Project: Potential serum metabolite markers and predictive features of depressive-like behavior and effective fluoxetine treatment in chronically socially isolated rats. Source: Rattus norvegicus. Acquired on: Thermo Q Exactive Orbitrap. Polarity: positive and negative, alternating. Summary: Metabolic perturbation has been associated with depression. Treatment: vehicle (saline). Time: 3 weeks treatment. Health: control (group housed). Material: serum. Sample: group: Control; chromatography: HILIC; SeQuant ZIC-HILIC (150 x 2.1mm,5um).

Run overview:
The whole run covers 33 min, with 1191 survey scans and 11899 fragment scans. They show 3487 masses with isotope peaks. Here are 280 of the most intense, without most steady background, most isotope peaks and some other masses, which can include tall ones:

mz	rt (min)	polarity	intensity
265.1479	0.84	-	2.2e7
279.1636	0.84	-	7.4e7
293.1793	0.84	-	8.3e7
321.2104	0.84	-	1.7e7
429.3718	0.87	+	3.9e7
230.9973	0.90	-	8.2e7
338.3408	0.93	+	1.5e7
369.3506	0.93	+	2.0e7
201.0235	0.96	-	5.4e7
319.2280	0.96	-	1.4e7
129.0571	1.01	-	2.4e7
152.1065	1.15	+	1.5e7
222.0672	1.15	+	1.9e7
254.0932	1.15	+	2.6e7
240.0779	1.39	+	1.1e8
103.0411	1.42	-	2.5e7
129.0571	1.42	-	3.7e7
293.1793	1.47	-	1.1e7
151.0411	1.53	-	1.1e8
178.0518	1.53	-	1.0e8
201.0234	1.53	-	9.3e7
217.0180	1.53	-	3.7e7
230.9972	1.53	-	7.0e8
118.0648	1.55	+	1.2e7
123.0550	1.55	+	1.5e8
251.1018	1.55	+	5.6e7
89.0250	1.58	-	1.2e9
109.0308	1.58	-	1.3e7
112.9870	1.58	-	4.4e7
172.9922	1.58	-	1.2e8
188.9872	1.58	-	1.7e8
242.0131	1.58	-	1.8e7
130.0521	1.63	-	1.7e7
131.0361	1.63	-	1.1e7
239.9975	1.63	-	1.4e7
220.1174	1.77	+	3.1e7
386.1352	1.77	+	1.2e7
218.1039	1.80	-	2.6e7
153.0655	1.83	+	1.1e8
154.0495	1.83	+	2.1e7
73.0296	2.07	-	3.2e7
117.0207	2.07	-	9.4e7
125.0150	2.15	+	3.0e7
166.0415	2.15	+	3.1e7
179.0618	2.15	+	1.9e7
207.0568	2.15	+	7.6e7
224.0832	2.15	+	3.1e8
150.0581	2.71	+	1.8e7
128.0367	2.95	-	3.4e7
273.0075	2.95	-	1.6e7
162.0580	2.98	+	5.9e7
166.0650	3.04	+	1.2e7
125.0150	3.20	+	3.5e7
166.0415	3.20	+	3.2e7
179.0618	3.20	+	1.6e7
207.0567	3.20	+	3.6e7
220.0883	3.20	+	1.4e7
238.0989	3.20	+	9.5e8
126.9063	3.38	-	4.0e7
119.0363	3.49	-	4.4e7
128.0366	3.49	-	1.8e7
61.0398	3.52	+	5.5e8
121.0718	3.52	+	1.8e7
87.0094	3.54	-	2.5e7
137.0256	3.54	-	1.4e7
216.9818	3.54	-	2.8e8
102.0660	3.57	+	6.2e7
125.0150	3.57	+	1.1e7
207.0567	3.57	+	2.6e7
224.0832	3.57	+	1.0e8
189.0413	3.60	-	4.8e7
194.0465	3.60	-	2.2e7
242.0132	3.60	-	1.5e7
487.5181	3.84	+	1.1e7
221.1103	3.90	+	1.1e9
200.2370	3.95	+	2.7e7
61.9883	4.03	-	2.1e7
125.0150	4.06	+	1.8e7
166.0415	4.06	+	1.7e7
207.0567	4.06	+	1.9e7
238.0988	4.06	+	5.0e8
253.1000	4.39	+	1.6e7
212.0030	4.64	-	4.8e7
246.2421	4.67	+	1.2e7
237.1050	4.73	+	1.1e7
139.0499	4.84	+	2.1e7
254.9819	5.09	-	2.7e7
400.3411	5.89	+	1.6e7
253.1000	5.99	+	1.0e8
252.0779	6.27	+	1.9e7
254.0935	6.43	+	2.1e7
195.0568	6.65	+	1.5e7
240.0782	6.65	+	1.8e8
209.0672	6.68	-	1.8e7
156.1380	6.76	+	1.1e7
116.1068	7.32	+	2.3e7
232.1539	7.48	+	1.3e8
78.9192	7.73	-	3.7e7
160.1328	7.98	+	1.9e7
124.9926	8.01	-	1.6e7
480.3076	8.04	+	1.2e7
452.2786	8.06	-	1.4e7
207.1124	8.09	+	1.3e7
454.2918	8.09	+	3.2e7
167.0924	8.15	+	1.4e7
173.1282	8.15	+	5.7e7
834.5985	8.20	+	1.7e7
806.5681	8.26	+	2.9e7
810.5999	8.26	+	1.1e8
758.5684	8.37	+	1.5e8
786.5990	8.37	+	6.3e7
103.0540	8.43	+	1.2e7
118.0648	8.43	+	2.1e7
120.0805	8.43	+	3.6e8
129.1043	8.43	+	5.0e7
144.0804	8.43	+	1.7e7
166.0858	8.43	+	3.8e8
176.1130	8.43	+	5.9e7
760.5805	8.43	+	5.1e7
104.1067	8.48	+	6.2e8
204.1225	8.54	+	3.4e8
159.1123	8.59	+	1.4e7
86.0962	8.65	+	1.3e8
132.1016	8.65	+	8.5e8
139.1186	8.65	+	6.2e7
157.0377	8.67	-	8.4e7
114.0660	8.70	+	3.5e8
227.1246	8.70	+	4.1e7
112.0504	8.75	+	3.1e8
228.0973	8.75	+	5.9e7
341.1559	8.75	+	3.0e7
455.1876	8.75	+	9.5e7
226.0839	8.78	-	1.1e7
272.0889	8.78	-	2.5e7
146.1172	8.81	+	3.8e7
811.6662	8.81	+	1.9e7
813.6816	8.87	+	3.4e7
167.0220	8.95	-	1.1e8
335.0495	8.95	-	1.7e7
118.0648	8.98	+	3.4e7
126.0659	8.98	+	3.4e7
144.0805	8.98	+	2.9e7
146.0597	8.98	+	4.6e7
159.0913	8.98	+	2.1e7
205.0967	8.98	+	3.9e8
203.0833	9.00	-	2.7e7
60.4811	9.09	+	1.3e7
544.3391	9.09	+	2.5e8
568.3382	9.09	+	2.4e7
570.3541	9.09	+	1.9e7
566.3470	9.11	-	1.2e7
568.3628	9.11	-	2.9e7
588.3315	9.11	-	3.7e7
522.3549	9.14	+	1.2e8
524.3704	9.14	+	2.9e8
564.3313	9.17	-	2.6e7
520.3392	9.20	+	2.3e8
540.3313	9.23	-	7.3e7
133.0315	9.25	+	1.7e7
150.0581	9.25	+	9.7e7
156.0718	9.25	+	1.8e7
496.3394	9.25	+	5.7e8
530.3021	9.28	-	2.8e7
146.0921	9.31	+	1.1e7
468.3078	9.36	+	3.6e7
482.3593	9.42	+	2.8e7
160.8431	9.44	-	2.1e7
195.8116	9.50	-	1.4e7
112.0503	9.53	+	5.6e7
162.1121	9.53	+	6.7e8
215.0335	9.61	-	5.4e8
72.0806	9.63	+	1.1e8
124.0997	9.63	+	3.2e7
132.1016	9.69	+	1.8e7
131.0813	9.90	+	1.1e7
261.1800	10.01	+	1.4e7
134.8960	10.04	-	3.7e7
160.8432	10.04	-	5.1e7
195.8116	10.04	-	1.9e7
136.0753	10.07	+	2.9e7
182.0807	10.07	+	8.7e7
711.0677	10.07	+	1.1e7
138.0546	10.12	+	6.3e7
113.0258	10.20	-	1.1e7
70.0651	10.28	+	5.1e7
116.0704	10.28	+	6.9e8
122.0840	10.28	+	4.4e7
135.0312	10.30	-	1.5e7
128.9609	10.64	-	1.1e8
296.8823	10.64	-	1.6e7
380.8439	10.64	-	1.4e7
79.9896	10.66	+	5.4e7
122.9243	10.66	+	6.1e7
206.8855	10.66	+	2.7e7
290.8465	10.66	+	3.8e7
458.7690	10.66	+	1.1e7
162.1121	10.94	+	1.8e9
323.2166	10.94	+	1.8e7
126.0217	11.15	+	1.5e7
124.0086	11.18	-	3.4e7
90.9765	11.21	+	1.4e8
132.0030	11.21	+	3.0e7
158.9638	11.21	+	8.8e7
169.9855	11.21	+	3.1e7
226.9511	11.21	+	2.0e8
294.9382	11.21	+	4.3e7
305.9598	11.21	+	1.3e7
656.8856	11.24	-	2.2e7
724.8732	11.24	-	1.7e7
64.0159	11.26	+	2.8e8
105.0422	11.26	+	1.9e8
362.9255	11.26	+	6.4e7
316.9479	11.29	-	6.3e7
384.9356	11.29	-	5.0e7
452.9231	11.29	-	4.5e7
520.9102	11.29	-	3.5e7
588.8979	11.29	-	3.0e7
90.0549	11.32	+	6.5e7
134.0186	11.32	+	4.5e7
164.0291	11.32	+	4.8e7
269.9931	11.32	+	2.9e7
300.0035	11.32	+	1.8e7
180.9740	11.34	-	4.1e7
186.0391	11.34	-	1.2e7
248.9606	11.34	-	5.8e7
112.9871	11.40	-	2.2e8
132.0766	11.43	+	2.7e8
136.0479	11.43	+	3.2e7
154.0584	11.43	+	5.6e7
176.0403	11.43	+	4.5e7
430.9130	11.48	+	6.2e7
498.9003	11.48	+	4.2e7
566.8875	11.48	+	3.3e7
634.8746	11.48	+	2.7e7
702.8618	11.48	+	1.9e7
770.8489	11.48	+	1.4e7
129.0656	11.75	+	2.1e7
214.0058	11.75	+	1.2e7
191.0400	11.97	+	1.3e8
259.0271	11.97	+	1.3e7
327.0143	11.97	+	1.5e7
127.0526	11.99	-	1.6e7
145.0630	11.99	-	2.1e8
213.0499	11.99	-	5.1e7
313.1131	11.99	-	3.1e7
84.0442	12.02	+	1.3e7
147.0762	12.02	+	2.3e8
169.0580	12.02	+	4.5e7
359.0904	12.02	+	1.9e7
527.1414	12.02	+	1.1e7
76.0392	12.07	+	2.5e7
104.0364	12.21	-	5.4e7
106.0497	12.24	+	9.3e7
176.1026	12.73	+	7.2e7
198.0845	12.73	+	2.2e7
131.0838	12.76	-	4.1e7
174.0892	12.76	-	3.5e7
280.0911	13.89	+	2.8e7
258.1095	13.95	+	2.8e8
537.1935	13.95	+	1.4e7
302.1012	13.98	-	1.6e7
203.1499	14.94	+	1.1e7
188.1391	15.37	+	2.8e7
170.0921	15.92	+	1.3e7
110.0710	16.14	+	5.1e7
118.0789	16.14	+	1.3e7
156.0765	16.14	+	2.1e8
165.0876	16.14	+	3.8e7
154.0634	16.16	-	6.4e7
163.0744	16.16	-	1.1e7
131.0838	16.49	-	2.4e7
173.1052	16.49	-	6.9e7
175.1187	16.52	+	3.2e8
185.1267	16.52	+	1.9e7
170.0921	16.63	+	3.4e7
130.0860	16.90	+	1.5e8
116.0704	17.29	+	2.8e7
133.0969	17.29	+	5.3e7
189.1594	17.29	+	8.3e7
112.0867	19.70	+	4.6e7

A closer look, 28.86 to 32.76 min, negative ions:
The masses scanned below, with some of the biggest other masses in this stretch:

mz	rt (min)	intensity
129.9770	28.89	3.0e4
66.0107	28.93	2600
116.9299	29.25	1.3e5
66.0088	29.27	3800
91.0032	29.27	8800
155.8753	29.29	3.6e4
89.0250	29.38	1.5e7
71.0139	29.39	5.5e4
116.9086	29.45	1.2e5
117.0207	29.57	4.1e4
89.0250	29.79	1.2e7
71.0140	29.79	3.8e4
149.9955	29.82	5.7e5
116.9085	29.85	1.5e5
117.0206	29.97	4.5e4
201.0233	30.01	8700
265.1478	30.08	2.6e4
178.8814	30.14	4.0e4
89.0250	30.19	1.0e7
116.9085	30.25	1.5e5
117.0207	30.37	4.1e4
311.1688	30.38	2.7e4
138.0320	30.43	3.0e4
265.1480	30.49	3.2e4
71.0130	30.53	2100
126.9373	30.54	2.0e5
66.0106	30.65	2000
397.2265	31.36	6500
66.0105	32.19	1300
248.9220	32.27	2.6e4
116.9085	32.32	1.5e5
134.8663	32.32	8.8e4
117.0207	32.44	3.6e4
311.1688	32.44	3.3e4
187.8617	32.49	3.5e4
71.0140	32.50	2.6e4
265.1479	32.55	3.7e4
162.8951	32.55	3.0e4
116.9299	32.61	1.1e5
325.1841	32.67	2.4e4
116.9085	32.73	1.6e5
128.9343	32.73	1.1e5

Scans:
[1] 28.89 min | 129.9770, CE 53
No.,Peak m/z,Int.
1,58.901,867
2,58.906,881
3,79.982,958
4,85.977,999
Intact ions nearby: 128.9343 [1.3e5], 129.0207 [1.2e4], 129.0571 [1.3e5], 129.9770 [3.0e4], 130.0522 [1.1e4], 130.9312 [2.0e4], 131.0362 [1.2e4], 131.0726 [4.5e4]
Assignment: Likely inorganic or metal-containing ion. Estimated probability 0.65. The spectrum may be mixed.

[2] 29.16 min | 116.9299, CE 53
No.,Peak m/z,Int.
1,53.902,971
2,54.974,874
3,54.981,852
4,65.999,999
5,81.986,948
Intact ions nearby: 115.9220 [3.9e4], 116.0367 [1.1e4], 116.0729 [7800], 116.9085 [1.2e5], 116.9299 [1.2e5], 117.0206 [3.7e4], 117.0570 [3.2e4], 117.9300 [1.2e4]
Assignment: Likely inorganic or metal-containing ion. Estimated probability 0.65. The spectrum may be mixed.

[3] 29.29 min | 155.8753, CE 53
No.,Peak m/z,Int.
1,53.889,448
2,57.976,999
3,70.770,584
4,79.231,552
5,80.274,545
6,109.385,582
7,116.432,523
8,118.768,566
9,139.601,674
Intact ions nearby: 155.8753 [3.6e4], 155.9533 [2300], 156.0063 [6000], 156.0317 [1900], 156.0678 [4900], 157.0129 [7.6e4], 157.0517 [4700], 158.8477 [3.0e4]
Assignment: Likely inorganic or metal-containing ion. A better scan would help confirm this. Estimated probability 0.78.

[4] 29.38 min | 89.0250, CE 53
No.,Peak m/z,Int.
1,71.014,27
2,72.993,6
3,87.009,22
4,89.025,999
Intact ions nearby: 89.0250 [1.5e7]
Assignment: Likely formula C3H6O3 ([M-H]-, ion C3H5O3-). Estimated probability 0.84.
Structure candidates for C3H6O3 [M-H]-, most likely first: 0.17 Lactic acid, CC(O)C(=O)O; 0.08 1,1-dihydroxypropan-2-one, CC(=O)C(O)O; 0.06 Dihydroxyacetone, O=C(CO)CO; 0.05 prop-2-ene-1,1,2-triol, C=C(O)C(O)O; 0.04 3,3-dihydroxypropanal, O=CCC(O)O; 0.60 something else
Peaks: 71.014 C3H3O2- loss of H2O; 72.993 C2HO3- loss of CH4; 89.025 C3H5O3- precursor

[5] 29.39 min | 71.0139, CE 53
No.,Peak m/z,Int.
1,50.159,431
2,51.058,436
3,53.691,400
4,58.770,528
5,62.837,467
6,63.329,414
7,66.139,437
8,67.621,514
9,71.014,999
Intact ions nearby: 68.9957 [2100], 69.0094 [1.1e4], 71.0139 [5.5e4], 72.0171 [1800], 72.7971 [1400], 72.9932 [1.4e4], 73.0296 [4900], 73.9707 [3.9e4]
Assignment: Tentative composition C3H3O2-. This ion alone may not settle the call. Much of the strong signal is not assigned to this ion.

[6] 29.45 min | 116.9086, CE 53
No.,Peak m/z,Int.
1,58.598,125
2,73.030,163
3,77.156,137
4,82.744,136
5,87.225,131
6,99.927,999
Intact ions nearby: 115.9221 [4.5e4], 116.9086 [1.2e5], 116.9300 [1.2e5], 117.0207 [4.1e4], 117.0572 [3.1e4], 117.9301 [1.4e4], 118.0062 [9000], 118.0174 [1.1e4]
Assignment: Likely inorganic or metal-containing ion. A better scan would help confirm this. Estimated probability 0.78. The spectrum may be mixed.

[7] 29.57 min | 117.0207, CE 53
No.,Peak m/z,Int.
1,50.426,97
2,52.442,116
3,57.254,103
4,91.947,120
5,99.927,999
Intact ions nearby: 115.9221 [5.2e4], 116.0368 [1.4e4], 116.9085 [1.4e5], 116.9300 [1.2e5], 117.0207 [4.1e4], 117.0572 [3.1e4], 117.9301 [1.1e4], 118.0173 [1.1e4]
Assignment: Likely inorganic or metal-containing ion. A better scan would help confirm this. Estimated probability 0.78. The spectrum may be mixed.

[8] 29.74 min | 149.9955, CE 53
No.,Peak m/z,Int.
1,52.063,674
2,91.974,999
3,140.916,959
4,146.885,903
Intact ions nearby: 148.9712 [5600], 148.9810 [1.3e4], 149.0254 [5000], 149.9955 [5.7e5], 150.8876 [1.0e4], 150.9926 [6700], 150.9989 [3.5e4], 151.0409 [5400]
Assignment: Likely inorganic or metal-containing ion. Estimated probability 0.65.

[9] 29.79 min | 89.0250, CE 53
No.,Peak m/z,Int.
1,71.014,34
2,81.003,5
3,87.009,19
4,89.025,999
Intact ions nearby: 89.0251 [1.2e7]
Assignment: Tentative composition C3H5O3-. Estimated probability 0.72.
Structure candidates for C3H6O3 [M-H]-, most likely first: 0.07 Lactic acid, CC(O)C(=O)O; 0.07 Dihydroxyacetone, O=C(CO)CO; 0.07 1,1-dihydroxypropan-2-one, CC(=O)C(O)O; 0.06 prop-2-ene-1,1,2-triol, C=C(O)C(O)O; 0.05 Glyceraldehyde, O=CC(O)CO; 0.68 something else
Peaks: 71.014 C3H3O2- loss of H2O; 89.025 C3H5O3- precursor

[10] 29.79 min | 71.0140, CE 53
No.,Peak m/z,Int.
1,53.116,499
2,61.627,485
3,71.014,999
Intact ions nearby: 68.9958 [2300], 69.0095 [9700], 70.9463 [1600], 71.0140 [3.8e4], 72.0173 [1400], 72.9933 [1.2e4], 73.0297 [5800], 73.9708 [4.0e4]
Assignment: Tentative composition C3H3O2-. This ion alone may not settle the call.

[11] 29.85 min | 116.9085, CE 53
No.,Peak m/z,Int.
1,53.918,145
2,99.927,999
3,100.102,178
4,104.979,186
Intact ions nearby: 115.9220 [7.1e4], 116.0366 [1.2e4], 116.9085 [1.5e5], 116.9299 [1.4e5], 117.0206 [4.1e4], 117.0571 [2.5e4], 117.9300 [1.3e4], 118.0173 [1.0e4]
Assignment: Likely inorganic or metal-containing ion. Estimated probability 0.65. The spectrum may be mixed.

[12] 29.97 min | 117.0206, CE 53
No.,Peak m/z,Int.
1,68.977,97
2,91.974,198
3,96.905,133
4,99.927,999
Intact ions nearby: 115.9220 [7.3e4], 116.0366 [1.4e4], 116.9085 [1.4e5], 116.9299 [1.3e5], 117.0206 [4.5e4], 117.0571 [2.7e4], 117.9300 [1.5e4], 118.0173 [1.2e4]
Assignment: Likely inorganic or metal-containing ion. Estimated probability 0.65. The spectrum may be mixed.

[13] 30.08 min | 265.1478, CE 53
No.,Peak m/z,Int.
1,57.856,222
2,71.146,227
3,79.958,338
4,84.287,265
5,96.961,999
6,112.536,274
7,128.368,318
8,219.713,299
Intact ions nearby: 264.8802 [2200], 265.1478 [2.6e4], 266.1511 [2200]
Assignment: Likely Dodecyl sulfate, CCCCCCCCCCCCOS(=O)(=O)O or a close isomer (C12H26O4S, [M-H]-). Much of the strong signal is not assigned to this ion.

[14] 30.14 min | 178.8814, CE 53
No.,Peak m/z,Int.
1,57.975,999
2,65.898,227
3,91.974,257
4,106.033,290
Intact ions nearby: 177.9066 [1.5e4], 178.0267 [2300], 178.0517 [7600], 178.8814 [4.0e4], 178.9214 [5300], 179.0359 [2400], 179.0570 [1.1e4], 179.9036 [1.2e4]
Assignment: Likely inorganic or metal-containing ion. Estimated probability 0.65.

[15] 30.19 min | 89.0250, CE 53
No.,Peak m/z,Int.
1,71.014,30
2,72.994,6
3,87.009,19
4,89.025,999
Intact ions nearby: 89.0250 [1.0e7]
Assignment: Likely formula C3H6O3 ([M-H]-, ion C3H5O3-). Estimated probability 0.84.
Structure candidates for C3H6O3 [M-H]-, most likely first: 0.17 Lactic acid, CC(O)C(=O)O; 0.08 1,1-dihydroxypropan-2-one, CC(=O)C(O)O; 0.06 Dihydroxyacetone, O=C(CO)CO; 0.05 prop-2-ene-1,1,2-triol, C=C(O)C(O)O; 0.04 3,3-dihydroxypropanal, O=CCC(O)O; 0.60 something else
Peaks: 71.014 C3H3O2- loss of H2O; 72.994 C2HO3- loss of CH4; 89.025 C3H5O3- precursor

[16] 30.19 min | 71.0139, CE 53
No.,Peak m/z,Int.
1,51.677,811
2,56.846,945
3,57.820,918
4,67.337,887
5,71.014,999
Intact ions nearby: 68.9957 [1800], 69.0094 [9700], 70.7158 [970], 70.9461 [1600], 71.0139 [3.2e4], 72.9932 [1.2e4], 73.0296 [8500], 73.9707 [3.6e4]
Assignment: Tentative composition C3H3O2-. This ion alone may not settle the call. Much of the strong signal is not assigned to this ion.

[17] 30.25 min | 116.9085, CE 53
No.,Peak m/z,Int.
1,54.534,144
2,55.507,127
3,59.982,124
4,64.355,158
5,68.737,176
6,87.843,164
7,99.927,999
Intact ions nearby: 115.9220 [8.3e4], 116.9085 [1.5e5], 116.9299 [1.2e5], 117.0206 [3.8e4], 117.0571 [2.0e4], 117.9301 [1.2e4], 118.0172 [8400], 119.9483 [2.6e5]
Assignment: Likely inorganic or metal-containing ion. A better scan would help confirm this. Estimated probability 0.78. The spectrum may be mixed.

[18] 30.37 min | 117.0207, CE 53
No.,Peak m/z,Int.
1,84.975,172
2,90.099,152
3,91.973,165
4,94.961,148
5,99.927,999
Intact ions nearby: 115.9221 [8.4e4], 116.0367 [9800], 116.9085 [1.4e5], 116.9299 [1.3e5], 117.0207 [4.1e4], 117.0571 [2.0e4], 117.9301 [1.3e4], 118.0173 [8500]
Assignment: Likely inorganic or metal-containing ion. Estimated probability 0.65. The spectrum may be mixed.

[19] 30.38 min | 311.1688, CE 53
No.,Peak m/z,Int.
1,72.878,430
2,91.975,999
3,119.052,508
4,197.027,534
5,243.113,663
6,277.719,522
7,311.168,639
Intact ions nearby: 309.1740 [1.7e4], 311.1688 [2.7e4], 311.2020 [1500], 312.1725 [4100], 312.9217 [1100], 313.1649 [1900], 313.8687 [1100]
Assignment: Composition C17H27O3S-; not identified further. A better scan would help confirm this. Much of the strong signal is not assigned to this ion.

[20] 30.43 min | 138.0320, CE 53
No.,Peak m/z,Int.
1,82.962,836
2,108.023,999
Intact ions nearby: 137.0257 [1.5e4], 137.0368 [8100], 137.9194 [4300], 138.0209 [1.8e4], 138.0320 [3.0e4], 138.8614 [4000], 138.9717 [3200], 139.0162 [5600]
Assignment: Tentative composition C3H9NO3P-. A better scan would help confirm this. Estimated probability 0.75. The spectrum may be mixed.
Structure candidates for C3H10NO3P [M-H]-, most likely first: 0.19 (3-aminopropyl)phosphonic acid, NCCCP(=O)(O)O; 0.81 something else

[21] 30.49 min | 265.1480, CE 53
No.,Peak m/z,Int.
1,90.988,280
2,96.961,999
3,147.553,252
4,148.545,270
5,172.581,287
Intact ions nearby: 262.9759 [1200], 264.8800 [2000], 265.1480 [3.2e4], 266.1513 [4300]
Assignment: Composition C12H25O4S-; not identified further. A better scan would help confirm this. Much of the strong signal is not assigned to this ion.

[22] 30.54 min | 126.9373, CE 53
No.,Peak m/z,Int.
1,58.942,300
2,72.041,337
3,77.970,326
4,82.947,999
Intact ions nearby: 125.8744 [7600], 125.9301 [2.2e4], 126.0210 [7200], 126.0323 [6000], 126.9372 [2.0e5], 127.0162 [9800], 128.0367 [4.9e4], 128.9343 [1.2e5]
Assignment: Likely inorganic or metal-containing ion. Estimated probability 0.65.

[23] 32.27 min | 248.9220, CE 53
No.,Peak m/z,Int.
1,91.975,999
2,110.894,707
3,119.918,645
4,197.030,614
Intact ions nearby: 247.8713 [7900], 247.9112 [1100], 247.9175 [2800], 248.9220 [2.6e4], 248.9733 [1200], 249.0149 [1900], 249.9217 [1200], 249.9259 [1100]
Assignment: Likely inorganic or metal-containing ion. Estimated probability 0.65.

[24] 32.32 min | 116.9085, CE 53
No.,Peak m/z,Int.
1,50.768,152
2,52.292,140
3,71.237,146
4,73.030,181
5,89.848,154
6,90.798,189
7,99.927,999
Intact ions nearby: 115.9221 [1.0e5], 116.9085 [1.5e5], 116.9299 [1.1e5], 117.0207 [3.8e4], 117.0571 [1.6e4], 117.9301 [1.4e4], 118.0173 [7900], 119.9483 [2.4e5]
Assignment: Likely inorganic or metal-containing ion. A better scan would help confirm this. Estimated probability 0.78. The spectrum may be mixed.

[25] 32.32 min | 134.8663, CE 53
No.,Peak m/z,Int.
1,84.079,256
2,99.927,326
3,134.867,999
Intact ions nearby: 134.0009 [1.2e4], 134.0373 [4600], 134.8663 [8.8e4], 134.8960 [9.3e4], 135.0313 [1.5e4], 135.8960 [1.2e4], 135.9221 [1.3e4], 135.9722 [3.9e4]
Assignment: Likely inorganic or metal-containing ion. A better scan would help confirm this. Estimated probability 0.72. The spectrum may be mixed.

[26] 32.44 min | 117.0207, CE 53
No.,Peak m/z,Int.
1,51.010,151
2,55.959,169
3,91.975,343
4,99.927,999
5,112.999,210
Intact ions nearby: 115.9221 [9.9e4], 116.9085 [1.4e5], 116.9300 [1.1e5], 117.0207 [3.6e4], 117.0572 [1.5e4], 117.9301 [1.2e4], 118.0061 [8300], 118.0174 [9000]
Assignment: Likely inorganic or metal-containing ion. Estimated probability 0.65. The spectrum may be mixed.

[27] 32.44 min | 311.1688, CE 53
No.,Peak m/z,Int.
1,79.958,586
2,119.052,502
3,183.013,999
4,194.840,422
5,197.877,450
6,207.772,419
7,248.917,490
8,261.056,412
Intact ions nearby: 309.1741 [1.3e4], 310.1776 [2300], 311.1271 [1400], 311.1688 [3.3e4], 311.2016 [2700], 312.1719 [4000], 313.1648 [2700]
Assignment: [M-H]- of C17H28O3S; a weak lead is C11-LAS, CCCCCCC(CCCC)c1ccc(S(=O)(=O)O)cc1 or something close to it. Much of the strong signal is not assigned to this ion.

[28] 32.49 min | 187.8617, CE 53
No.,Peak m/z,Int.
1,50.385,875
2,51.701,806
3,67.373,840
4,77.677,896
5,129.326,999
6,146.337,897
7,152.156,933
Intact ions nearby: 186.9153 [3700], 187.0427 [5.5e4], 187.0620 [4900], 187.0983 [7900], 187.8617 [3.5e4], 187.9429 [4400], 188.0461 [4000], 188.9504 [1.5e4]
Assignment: Likely inorganic or metal-containing ion. A better scan would help confirm this. Estimated probability 0.78.

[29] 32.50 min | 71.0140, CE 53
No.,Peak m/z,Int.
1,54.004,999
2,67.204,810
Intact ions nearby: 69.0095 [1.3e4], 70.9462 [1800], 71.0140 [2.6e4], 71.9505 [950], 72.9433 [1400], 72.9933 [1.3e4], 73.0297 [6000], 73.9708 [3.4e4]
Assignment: Tentative composition C3H3O2-. This ion alone may not settle the call. Much of the strong signal is not assigned to this ion.

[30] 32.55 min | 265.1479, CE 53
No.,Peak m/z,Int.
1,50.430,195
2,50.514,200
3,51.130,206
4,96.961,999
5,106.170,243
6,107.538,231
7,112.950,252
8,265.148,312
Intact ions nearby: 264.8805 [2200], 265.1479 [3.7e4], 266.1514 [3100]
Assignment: Tentative composition C12H25O4S-. A better scan would help confirm this. Much of the strong signal is not assigned to this ion.

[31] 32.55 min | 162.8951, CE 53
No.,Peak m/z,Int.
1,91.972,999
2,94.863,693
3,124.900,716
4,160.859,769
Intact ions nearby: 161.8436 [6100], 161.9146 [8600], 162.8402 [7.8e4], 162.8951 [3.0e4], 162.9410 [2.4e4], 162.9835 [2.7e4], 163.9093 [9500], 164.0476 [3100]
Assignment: Likely inorganic or metal-containing ion. Estimated probability 0.65. The spectrum may be mixed.

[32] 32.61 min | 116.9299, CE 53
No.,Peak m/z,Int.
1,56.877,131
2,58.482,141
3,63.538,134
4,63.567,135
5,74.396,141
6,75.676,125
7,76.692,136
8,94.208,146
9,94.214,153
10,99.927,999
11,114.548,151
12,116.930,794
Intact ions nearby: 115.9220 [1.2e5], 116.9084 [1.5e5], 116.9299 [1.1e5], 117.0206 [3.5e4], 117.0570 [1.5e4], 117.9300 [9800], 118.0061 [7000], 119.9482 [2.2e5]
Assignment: Likely inorganic or metal-containing ion. A better scan would help confirm this. Estimated probability 0.78. The spectrum may be mixed.

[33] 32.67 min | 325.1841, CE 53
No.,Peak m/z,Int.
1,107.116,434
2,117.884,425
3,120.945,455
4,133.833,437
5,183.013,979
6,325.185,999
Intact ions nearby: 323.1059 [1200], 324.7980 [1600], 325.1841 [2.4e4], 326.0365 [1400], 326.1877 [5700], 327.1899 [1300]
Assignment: Composition C18H29O3S-; not identified further. A better scan would help confirm this.

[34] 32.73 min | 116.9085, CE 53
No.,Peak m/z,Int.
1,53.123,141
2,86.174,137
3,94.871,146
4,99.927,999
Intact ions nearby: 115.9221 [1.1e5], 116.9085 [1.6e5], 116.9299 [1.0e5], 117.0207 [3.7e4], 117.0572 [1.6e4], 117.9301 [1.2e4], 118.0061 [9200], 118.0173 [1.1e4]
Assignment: Likely inorganic or metal-containing ion. A better scan would help confirm this. Estimated probability 0.78. The spectrum may be mixed.

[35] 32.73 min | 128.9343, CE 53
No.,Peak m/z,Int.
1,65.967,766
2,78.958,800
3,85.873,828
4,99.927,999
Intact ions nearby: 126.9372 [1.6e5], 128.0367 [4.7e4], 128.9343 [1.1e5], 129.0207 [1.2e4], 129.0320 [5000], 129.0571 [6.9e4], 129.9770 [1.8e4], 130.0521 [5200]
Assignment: Likely inorganic or metal-containing ion. Estimated probability 0.65.

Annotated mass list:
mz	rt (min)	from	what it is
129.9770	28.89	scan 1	probably an inorganic or metal-containing ion
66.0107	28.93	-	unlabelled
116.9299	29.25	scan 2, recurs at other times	probably an inorganic or metal-containing ion (perhaps background, or a peak's tail)
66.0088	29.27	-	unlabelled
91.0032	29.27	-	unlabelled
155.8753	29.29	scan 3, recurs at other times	probably an inorganic or metal-containing ion (perhaps background, or a peak's tail)
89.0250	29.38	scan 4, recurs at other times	probably C3H6O3 [M-H]- (perhaps background, or a peak's tail)
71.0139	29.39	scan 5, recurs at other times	tentatively C3H3O2- (the spectrum may be mixed) (perhaps background, or a peak's tail)
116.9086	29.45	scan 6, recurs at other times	probably an inorganic or metal-containing ion (perhaps background, or a peak's tail)
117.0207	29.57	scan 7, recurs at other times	probably an inorganic or metal-containing ion (perhaps background, or a peak's tail)
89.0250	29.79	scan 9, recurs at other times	tentatively C3H5O3- (perhaps background, or a peak's tail)
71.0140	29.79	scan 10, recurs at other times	tentatively C3H3O2- (perhaps background, or a peak's tail)
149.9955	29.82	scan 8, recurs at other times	probably an inorganic or metal-containing ion (perhaps background, or a peak's tail)
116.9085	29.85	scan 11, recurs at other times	probably an inorganic or metal-containing ion (perhaps background, or a peak's tail)
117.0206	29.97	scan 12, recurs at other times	probably an inorganic or metal-containing ion (perhaps background, or a peak's tail)
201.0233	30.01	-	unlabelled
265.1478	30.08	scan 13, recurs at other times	likely Dodecyl sulfate or an isomer, C12H26O4S [M-H]- (the spectrum may be mixed), usually a lab contaminant (perhaps background, or a peak's tail)
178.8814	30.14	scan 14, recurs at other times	probably an inorganic or metal-containing ion (perhaps background, or a peak's tail)
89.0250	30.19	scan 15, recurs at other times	probably C3H6O3 [M-H]- (perhaps background, or a peak's tail)
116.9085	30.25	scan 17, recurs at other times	probably an inorganic or metal-containing ion (perhaps background, or a peak's tail)
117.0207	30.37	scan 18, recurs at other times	probably an inorganic or metal-containing ion (perhaps background, or a peak's tail)
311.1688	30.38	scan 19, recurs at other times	probably C17H27O3S- (the spectrum may be mixed) (perhaps background, or a peak's tail)
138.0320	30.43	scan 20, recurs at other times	tentatively C3H9NO3P- (the spectrum may be mixed) (perhaps background, or a peak's tail)
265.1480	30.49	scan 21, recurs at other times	probably C12H25O4S- (the spectrum may be mixed) (perhaps background, or a peak's tail)
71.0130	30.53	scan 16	tentatively C3H3O2- (the spectrum may be mixed)
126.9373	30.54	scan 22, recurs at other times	probably an inorganic or metal-containing ion (perhaps background, or a peak's tail)
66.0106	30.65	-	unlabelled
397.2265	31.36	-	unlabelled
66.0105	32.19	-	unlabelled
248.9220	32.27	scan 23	probably an inorganic or metal-containing ion
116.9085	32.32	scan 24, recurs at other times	probably an inorganic or metal-containing ion (perhaps background, or a peak's tail)
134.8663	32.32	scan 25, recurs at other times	probably an inorganic or metal-containing ion (perhaps background, or a peak's tail)
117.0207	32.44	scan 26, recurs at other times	probably an inorganic or metal-containing ion (perhaps background, or a peak's tail)
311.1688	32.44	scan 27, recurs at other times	tentatively C11-LAS or an isomer, C17H28O3S [M-H]- (the spectrum may be mixed), usually a lab contaminant (perhaps background, or a peak's tail)
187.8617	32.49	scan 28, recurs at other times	probably an inorganic or metal-containing ion (perhaps background, or a peak's tail)
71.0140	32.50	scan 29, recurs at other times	tentatively C3H3O2- (the spectrum may be mixed) (perhaps background, or a peak's tail)
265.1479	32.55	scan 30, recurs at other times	tentatively C12H25O4S- (the spectrum may be mixed) (perhaps background, or a peak's tail)
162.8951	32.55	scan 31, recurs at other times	probably an inorganic or metal-containing ion (perhaps background, or a peak's tail)
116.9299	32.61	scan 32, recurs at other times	probably an inorganic or metal-containing ion (perhaps background, or a peak's tail)
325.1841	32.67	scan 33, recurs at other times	probably C18H29O3S- (perhaps background, or a peak's tail)
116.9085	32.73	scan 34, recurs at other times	probably an inorganic or metal-containing ion (perhaps background, or a peak's tail)
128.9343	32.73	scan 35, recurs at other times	probably an inorganic or metal-containing ion (perhaps background, or a peak's tail)